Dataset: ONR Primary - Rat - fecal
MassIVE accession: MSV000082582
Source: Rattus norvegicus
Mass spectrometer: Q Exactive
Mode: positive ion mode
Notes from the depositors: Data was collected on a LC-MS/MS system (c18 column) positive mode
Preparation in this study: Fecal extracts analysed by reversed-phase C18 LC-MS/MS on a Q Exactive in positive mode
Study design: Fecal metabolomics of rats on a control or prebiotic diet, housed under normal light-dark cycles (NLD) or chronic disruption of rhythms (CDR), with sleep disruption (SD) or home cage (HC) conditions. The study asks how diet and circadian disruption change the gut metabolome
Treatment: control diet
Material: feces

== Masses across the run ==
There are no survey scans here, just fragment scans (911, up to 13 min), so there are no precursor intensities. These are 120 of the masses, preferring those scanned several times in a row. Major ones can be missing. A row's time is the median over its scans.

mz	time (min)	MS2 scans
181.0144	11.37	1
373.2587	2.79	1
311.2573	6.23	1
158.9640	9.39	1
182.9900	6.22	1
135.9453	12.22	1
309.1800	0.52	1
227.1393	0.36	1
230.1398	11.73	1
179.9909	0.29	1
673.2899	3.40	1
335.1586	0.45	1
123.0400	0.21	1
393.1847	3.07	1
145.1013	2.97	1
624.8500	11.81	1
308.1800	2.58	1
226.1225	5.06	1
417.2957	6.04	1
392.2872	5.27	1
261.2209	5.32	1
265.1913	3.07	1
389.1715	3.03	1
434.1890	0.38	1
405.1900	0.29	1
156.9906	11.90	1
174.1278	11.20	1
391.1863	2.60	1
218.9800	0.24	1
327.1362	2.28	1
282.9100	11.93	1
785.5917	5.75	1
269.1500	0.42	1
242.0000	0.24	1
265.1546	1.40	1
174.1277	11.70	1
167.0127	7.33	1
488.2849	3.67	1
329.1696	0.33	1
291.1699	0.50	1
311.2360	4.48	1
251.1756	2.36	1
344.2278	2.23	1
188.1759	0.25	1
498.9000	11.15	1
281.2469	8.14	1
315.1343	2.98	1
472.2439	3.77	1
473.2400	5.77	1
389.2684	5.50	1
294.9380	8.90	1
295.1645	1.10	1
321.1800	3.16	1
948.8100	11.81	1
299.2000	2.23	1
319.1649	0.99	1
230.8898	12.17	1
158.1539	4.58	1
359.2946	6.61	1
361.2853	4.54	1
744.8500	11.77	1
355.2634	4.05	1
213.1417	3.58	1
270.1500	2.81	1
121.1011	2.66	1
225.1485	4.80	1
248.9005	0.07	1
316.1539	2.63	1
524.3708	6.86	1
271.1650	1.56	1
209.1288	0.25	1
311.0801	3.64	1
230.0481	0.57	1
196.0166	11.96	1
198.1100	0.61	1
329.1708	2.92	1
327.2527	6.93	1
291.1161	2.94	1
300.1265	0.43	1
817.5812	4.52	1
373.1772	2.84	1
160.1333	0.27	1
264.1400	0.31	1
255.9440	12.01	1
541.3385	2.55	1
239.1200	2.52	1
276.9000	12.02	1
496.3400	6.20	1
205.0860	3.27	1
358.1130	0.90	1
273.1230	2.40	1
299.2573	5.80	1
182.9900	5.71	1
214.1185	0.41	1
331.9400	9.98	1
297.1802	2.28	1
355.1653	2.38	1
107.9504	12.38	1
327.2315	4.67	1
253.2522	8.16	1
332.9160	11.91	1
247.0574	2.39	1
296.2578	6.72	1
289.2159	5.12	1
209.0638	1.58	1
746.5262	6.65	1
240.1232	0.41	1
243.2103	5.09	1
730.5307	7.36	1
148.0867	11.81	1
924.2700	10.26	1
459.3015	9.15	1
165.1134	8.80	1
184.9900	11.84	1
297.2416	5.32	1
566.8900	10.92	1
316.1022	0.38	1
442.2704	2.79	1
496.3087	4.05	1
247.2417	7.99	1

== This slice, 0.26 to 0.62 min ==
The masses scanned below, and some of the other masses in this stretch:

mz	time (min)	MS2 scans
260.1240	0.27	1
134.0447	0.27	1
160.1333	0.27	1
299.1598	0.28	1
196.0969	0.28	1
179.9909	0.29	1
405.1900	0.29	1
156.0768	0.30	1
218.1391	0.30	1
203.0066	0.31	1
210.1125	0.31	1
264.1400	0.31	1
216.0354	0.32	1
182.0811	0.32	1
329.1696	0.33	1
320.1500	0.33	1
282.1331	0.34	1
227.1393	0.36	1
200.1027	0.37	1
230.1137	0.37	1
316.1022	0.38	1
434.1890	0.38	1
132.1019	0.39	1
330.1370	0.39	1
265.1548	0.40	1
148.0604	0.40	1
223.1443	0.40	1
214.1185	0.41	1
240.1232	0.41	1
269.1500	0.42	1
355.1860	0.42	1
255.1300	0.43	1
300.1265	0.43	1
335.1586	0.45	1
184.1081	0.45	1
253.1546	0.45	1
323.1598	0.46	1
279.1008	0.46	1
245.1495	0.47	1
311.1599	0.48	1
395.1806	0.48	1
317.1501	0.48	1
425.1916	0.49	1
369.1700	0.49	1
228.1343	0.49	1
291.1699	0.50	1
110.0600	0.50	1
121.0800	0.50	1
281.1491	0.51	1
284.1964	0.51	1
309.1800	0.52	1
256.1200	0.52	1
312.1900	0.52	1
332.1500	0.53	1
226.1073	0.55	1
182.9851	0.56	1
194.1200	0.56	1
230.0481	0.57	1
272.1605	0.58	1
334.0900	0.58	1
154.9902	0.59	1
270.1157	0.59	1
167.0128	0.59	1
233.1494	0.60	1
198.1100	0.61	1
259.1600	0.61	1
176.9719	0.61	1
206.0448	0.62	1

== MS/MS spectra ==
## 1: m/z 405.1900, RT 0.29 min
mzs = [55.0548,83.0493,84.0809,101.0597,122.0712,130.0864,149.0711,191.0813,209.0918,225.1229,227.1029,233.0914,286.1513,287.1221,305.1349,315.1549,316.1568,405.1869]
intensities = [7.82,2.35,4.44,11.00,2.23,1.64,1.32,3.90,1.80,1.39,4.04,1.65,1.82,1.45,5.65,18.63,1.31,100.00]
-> Small ions: 84.0809 C5H10N+, 55.0548 C4H7+. Possible markers: 84.0809 (lysine or pipecolate immonium).

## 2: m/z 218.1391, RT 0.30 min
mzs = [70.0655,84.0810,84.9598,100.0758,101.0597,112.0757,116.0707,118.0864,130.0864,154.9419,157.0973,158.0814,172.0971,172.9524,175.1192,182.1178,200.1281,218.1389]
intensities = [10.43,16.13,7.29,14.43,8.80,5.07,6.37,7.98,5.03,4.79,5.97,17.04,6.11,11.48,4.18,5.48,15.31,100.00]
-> Ion formula probably C10H20NO4+.
Annotated peaks: m/z 218.1389 C10H20NO4+ precursor; m/z 200.1281 C10H18NO3+; m/z 182.1178 C10H16NO2+; m/z 172.0971 C8H14NO3+; m/z 158.0814 C7H12NO3+; m/z 130.0864 C6H12NO2+; m/z 118.0864 C5H12NO2+; m/z 116.0707 C5H10NO2+; m/z 112.0757 C6H10NO+; m/z 101.0597 C5H9O2+; m/z 100.0758 C5H10NO+; m/z 84.0810 C5H10N+; m/z 70.0655 C4H8N+

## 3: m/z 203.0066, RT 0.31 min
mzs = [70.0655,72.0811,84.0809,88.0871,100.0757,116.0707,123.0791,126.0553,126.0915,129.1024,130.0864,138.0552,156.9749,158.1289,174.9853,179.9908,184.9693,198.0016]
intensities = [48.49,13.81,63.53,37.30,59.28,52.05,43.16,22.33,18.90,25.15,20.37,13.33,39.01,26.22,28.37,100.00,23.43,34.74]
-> No annotation.

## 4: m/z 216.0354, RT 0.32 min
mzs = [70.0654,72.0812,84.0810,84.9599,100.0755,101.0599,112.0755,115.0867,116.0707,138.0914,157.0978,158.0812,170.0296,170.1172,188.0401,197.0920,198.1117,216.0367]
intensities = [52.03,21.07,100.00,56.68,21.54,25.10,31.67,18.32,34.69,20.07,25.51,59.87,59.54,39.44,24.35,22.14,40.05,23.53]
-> Mass differences fit CO to 188.0401, CH2O2 to 170.0296.

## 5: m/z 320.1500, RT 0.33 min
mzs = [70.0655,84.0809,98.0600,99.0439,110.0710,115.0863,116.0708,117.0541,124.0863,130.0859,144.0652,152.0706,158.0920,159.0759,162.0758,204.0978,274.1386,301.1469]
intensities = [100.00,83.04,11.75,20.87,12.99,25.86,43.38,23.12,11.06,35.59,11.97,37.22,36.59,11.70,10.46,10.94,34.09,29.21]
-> Small ions: 158.0920 C6H12N3O2+, 144.0652 C6H10NO3+, 124.0863 C6H10N3+, 117.0541 C5H9O3+, 116.0708 C5H10NO2+, 115.0863 C5H11N2O+, 110.0710 C5H8N3+, 84.0809 C5H10N+, 70.0655 C4H8N+. Possible markers: 84.0809 (lysine or pipecolate immonium), 70.0655 (proline immonium).

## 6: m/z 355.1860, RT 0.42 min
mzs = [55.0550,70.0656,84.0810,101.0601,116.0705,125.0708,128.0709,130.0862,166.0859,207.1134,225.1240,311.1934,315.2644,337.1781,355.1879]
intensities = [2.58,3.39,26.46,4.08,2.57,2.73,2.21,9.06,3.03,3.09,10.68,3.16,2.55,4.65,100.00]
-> Ion C17H27N2O6+, likely [M+H]+ of C17H26N2O6; structure open. Likely class: Carboxylic acids and derivatives.
Annotated peaks: m/z 355.1879 C17H27N2O6+ precursor; m/z 337.1781 C17H25N2O5+; m/z 225.1240 C11H17N2O3+; m/z 207.1134 C11H15N2O2+; m/z 166.0859 C9H12NO2+; m/z 130.0862 C6H12NO2+; m/z 128.0709 C6H10NO2+; m/z 125.0708 C6H9N2O+; m/z 116.0705 C5H10NO2+; m/z 101.0601 C5H9O2+; m/z 84.0810 C5H10N+; m/z 70.0656 C4H8N+; m/z 55.0550 C4H7+

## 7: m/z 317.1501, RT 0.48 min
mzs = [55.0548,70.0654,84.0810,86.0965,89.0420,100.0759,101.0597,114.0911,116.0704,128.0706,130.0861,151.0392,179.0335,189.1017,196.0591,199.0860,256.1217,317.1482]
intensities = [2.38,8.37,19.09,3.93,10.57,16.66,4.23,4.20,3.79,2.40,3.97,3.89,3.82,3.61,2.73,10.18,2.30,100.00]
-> Small ions: 116.0704 C5H10NO2+, 86.0965 C5H12N+, 84.0810 C5H10N+, 70.0654 C4H8N+, 55.0548 C4H7+. Possible markers: 86.0965 (leucine or isoleucine immonium), 84.0810 (lysine or pipecolate immonium), 70.0654 (proline immonium).

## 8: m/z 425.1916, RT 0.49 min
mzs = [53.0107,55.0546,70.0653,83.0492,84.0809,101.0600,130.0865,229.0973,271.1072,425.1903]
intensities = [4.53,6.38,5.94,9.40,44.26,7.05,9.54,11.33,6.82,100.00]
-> Small ions: 101.0600 C5H9O2+, 84.0809 C5H10N+, 70.0653 C4H8N+, 55.0546 C4H7+. Possible markers: 84.0809 (lysine or pipecolate immonium).

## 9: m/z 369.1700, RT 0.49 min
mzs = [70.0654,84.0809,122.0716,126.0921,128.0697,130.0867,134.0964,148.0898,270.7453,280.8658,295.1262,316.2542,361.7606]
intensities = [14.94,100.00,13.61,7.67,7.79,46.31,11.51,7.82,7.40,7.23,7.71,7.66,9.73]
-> Small ions: 134.0964 C9H12N+, 130.0867 C6H12NO2+, 126.0921 C7H12NO+, 84.0809 C5H10N+, 70.0654 C4H8N+. Possible markers: 84.0809 (lysine or pipecolate immonium).

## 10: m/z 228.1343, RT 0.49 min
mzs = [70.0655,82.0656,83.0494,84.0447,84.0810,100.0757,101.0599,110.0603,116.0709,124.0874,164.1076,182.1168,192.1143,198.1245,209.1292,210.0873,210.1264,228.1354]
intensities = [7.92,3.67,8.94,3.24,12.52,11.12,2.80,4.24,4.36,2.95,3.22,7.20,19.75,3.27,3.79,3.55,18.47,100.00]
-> Ion formula probably C10H18N3O3+. This ion alone may not settle the call.
Annotated peaks: m/z 228.1354 C10H18N3O3+ precursor; m/z 198.1245 C9H16N3O2+; m/z 192.1143 C10H14N3O+; m/z 124.0874 C6H10N3+; m/z 116.0709 C5H10NO2+; m/z 110.0603 C6H8NO+; m/z 101.0599 C5H9O2+; m/z 100.0757 C5H10NO+; m/z 84.0810 C5H10N+; m/z 84.0447 C4H6NO+; m/z 83.0494 C5H7O+; m/z 82.0656 C5H8N+; m/z 70.0655 C4H8N+

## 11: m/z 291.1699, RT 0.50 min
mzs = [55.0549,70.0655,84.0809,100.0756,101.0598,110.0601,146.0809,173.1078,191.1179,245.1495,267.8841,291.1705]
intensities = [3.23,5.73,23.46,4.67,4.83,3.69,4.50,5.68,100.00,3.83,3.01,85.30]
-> Ion formula probably C16H23N2O3+.
Annotated peaks: m/z 291.1705 C16H23N2O3+ precursor; m/z 191.1179 C11H15N2O+; m/z 173.1078 C11H13N2+; m/z 146.0809 C6H12NO3+; m/z 101.0598 C5H9O2+; m/z 100.0756 C5H10NO+; m/z 84.0809 C5H10N+; m/z 70.0655 C4H8N+

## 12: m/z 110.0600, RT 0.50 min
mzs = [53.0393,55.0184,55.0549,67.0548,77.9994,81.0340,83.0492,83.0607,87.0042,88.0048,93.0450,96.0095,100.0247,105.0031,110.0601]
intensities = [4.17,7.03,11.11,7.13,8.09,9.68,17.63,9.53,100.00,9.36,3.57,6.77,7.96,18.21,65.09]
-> Ion formula C6H8NO+; adduct and structure open. A better scan would help confirm this. Some main peaks are unassigned, so the spectrum may be mixed.

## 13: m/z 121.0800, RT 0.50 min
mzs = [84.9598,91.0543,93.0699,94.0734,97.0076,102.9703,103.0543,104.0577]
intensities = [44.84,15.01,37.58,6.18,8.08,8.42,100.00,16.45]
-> No annotation.

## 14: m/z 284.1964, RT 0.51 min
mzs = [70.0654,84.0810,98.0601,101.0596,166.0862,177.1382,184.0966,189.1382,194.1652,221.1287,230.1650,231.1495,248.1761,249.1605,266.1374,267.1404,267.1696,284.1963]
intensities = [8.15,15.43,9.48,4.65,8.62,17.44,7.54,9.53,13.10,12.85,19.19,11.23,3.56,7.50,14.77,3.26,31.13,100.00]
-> Ion formula probably C14H26N3O3+. A better scan would help confirm this.
Annotated peaks: m/z 284.1963 C14H26N3O3+ precursor; m/z 267.1696 C14H23N2O3+; m/z 249.1605 C14H21N2O2+; m/z 248.1761 C14H22N3O+; m/z 231.1495 C14H19N2O+; m/z 230.1650 C14H20N3+; m/z 221.1287 C12H17N2O2+; m/z 194.1652 C11H20N3+; m/z 189.1382 C12H17N2+; m/z 184.0966 C9H14NO3+; m/z 177.1382 C11H17N2+; m/z 166.0862 C9H12NO2+; m/z 101.0596 C5H9O2+; m/z 98.0601 C5H8NO+; m/z 84.0810 C5H10N+; m/z 70.0654 C4H8N+

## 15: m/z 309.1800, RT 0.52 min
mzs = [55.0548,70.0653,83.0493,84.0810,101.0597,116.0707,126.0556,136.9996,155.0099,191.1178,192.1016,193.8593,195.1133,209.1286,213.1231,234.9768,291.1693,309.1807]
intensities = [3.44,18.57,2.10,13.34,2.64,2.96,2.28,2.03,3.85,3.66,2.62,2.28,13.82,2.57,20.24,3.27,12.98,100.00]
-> Ion formula probably C16H25N2O4+. A better scan would help confirm this.
Annotated peaks: m/z 309.1807 C16H25N2O4+ precursor; m/z 291.1693 C16H23N2O3+; m/z 213.1231 C10H17N2O3+; m/z 209.1286 C11H17N2O2+; m/z 195.1133 C10H15N2O2+; m/z 192.1016 C11H14NO2+; m/z 191.1178 C11H15N2O+; m/z 126.0556 C6H8NO2+; m/z 116.0707 C5H10NO2+; m/z 101.0597 C5H9O2+; m/z 84.0810 C5H10N+; m/z 83.0493 C5H7O+; m/z 70.0653 C4H8N+; m/z 55.0548 C4H7+

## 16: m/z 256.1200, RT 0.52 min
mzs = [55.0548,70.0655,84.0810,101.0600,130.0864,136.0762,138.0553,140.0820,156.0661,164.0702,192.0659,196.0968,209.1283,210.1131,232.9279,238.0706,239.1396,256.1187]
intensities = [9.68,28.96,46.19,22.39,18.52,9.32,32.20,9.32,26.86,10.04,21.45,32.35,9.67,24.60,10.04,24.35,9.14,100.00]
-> Ion formula probably C12H18NO5+.
Annotated peaks: m/z 256.1187 C12H18NO5+ precursor; m/z 210.1131 C11H16NO3+; m/z 196.0968 C10H14NO3+; m/z 192.0659 C10H10NO3+; m/z 164.0702 C9H10NO2+; m/z 156.0661 C7H10NO3+; m/z 138.0553 C7H8NO2+; m/z 136.0762 C8H10NO+; m/z 130.0864 C6H12NO2+; m/z 101.0600 C5H9O2+; m/z 84.0810 C5H10N+; m/z 70.0655 C4H8N+; m/z 55.0548 C4H7+

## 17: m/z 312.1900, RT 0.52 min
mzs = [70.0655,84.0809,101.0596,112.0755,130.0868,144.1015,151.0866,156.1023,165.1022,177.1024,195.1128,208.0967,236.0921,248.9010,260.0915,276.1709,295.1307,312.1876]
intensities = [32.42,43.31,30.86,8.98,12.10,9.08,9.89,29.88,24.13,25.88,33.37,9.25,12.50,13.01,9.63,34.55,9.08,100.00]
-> Tentative formulas, best first: C15H26N3O4+, score 0.58. The first would be C15H25N3O4 as [M+H]+. If C15H26N3O4+: assigned product ions: 276.1709 C15H22N3O2+, 208.0967 C11H14NO3+, 195.1128 C10H15N2O2+, 177.1024 C10H13N2O+, 165.1022 C9H13N2O+, 156.1023 C8H14NO2+, 151.0866 C8H11N2O+, 144.1015 C7H14NO2+, 130.0868 C6H12NO2+, 112.0755 C6H10NO+, 101.0596 C5H9O2+, 84.0809 C5H10N+, 70.0655 C4H8N+.

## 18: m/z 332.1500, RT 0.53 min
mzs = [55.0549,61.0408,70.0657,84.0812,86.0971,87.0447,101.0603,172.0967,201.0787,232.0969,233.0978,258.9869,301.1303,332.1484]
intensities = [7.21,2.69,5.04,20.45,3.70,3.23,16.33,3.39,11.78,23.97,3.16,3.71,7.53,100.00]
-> Ion formula probably C18H22NO5+.
Annotated peaks: m/z 332.1484 C18H22NO5+ precursor; m/z 301.1303 C17H19NO4+•; m/z 232.0969 C13H14NO3+; m/z 201.0787 C12H11NO2+•; m/z 172.0967 C8H14NO3+; m/z 101.0603 C5H9O2+; m/z 87.0447 C4H7O2+; m/z 86.0971 C5H12N+; m/z 84.0812 C5H10N+; m/z 70.0657 C4H8N+; m/z 55.0549 C4H7+

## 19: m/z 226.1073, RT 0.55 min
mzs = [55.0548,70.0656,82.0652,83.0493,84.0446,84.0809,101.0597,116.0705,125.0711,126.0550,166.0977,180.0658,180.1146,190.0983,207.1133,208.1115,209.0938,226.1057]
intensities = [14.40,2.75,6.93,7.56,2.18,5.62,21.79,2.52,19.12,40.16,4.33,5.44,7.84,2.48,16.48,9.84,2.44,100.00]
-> Mass differences fit C2H6O to 180.0658. Small ions: 116.0705 C5H10NO2+, 84.0809 C5H10N+, 84.0446 C4H6NO+, 82.0652 C5H8N+, 70.0656 C4H8N+, 55.0548 C4H7+.

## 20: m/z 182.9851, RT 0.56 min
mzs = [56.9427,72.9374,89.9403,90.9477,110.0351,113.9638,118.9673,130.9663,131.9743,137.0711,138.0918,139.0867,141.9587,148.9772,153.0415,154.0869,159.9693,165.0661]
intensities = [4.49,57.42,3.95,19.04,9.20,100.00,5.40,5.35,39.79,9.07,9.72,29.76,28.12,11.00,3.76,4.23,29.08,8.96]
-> Likely iron adduct ion: FeC5H7N2O2+.

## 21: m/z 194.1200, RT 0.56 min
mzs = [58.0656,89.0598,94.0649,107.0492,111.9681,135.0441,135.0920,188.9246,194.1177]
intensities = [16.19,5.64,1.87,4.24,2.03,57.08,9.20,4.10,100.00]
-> Ion C11H16NO2+, likely [M+H]+ of C11H15NO2; structure open.
Annotated peaks: m/z 194.1177 C11H16NO2+ precursor; m/z 135.0441 C8H7O2+; m/z 107.0492 C7H7O+; m/z 58.0656 C3H8N+

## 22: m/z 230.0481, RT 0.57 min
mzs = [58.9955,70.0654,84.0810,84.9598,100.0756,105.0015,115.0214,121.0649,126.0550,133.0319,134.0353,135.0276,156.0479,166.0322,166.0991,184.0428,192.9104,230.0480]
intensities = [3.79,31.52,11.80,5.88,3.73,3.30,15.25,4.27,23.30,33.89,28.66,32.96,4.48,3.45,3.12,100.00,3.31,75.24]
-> Ion formula probably C9H12NO4S+.
Annotated peaks: m/z 230.0480 C9H12NO4S+ precursor; m/z 184.0428 C8H10NO2S+; m/z 156.0479 C7H10NOS+; m/z 133.0319 C5H9O2S+; m/z 126.0550 C6H8NO2+; m/z 121.0649 C8H9O+; m/z 115.0214 C5H7OS+; m/z 84.0810 C5H10N+; m/z 70.0654 C4H8N+

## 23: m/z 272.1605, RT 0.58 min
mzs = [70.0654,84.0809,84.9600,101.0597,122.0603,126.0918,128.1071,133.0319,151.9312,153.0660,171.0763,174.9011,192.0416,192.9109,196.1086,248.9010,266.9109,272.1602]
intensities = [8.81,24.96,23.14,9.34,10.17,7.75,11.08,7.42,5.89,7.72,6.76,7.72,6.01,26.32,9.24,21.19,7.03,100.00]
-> Ion formula probably C12H22N3O4+. This ion alone may not settle the call.
Annotated peaks: m/z 272.1602 C12H22N3O4+ precursor; m/z 196.1086 C9H14N3O2+; m/z 171.0763 C7H11N2O3+; m/z 153.0660 C7H9N2O2+; m/z 128.1071 C7H14NO+; m/z 126.0918 C7H12NO+; m/z 122.0603 C7H8NO+; m/z 101.0597 C5H9O2+; m/z 84.0809 C5H10N+; m/z 70.0654 C4H8N+

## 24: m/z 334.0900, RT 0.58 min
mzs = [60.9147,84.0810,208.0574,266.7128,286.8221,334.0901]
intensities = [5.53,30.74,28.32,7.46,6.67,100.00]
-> Ion formula probably C14H17NNaO7+.
Annotated peaks: m/z 334.0901 C14H17NNaO7+ precursor; m/z 208.0574 C8H11NNaO4+; m/z 84.0810 C5H10N+

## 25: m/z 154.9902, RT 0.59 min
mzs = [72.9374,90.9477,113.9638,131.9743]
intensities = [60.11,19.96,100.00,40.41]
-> Likely inorganic or metal-containing ion.

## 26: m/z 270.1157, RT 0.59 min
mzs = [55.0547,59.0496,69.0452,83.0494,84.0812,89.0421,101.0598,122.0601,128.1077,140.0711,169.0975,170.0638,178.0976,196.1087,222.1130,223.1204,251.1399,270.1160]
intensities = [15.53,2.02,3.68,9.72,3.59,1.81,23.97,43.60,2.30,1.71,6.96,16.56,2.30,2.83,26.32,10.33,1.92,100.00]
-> Mass differences fit CH4S to 222.1130. Tentative formulas, best first: C13H20NO3S+, score 0.61. The first would be C13H19NO3S as [M+H]+. If C13H20NO3S+: fragments: 222.1130 C12H16NO3+, 170.0638 C8H12NOS+, 128.1077 C7H14NO+, 122.0601 C7H8NO+, 101.0598 C5H9O2+, 89.0421 C4H9S+, 84.0812 C5H10N+, 83.0494 C5H7O+, 59.0496 C3H7O+, 55.0547 C4H7+.

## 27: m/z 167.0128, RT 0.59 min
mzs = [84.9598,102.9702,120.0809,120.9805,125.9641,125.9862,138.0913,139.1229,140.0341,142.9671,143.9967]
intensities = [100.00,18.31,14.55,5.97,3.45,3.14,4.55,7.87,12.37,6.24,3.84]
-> Likely calcium adduct ion: CaC5H7N2O2+.

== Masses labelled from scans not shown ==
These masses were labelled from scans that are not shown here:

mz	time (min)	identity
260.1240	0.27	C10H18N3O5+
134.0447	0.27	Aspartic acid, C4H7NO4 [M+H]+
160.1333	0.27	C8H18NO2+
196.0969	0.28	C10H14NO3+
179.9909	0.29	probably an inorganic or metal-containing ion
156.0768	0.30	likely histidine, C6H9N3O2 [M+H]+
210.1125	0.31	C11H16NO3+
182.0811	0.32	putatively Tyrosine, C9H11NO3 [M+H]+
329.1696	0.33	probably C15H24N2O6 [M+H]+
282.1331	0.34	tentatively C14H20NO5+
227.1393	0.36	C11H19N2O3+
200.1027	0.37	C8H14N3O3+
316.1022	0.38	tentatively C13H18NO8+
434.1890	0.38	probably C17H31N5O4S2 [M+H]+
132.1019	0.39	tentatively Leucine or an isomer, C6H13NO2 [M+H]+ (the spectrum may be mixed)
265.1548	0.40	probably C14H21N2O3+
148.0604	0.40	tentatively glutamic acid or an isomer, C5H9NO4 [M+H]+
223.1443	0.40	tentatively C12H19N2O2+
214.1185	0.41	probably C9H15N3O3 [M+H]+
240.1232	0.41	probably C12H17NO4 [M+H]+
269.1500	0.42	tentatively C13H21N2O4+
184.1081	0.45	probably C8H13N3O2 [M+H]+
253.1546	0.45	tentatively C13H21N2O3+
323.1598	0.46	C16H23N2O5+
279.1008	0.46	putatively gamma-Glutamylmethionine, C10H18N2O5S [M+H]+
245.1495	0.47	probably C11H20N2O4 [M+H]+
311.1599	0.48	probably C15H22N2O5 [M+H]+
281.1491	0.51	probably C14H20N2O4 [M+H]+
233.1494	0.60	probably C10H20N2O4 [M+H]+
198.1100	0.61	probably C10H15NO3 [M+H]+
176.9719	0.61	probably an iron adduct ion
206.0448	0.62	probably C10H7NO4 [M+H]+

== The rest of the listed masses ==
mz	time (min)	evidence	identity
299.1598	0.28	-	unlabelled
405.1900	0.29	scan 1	unlabelled
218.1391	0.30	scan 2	tentatively C10H20NO4+
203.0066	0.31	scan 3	unlabelled
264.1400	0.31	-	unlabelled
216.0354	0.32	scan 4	unlabelled
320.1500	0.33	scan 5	unlabelled
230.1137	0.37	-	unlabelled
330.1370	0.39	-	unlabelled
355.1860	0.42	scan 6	probably C17H26N2O6 [M+H]+
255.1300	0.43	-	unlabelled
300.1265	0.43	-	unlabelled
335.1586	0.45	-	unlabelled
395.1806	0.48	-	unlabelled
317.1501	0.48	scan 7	unlabelled
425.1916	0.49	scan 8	unlabelled
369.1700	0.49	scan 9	unlabelled
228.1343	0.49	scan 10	tentatively C10H18N3O3+
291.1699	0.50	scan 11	tentatively C16H23N2O3+
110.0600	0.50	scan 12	probably C6H8NO+ (the spectrum may be mixed)
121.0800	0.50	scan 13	unlabelled
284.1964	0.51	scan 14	tentatively C14H26N3O3+
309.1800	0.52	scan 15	tentatively C16H25N2O4+
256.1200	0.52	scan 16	tentatively C12H18NO5+
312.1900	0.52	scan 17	unlabelled
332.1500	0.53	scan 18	tentatively C18H22NO5+
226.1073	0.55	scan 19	unlabelled
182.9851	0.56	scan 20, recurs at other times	probably an iron adduct ion (perhaps background, or a peak's tail)
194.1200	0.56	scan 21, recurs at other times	probably C11H15NO2 [M+H]+ (perhaps background, or a peak's tail)
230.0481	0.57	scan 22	tentatively C9H12NO4S+
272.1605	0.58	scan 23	tentatively C12H22N3O4+
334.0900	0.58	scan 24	tentatively C14H17NNaO7+
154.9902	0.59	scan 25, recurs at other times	probably an inorganic or metal-containing ion (perhaps background, or a peak's tail)
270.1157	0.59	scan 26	unlabelled
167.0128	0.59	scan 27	probably a calcium adduct ion
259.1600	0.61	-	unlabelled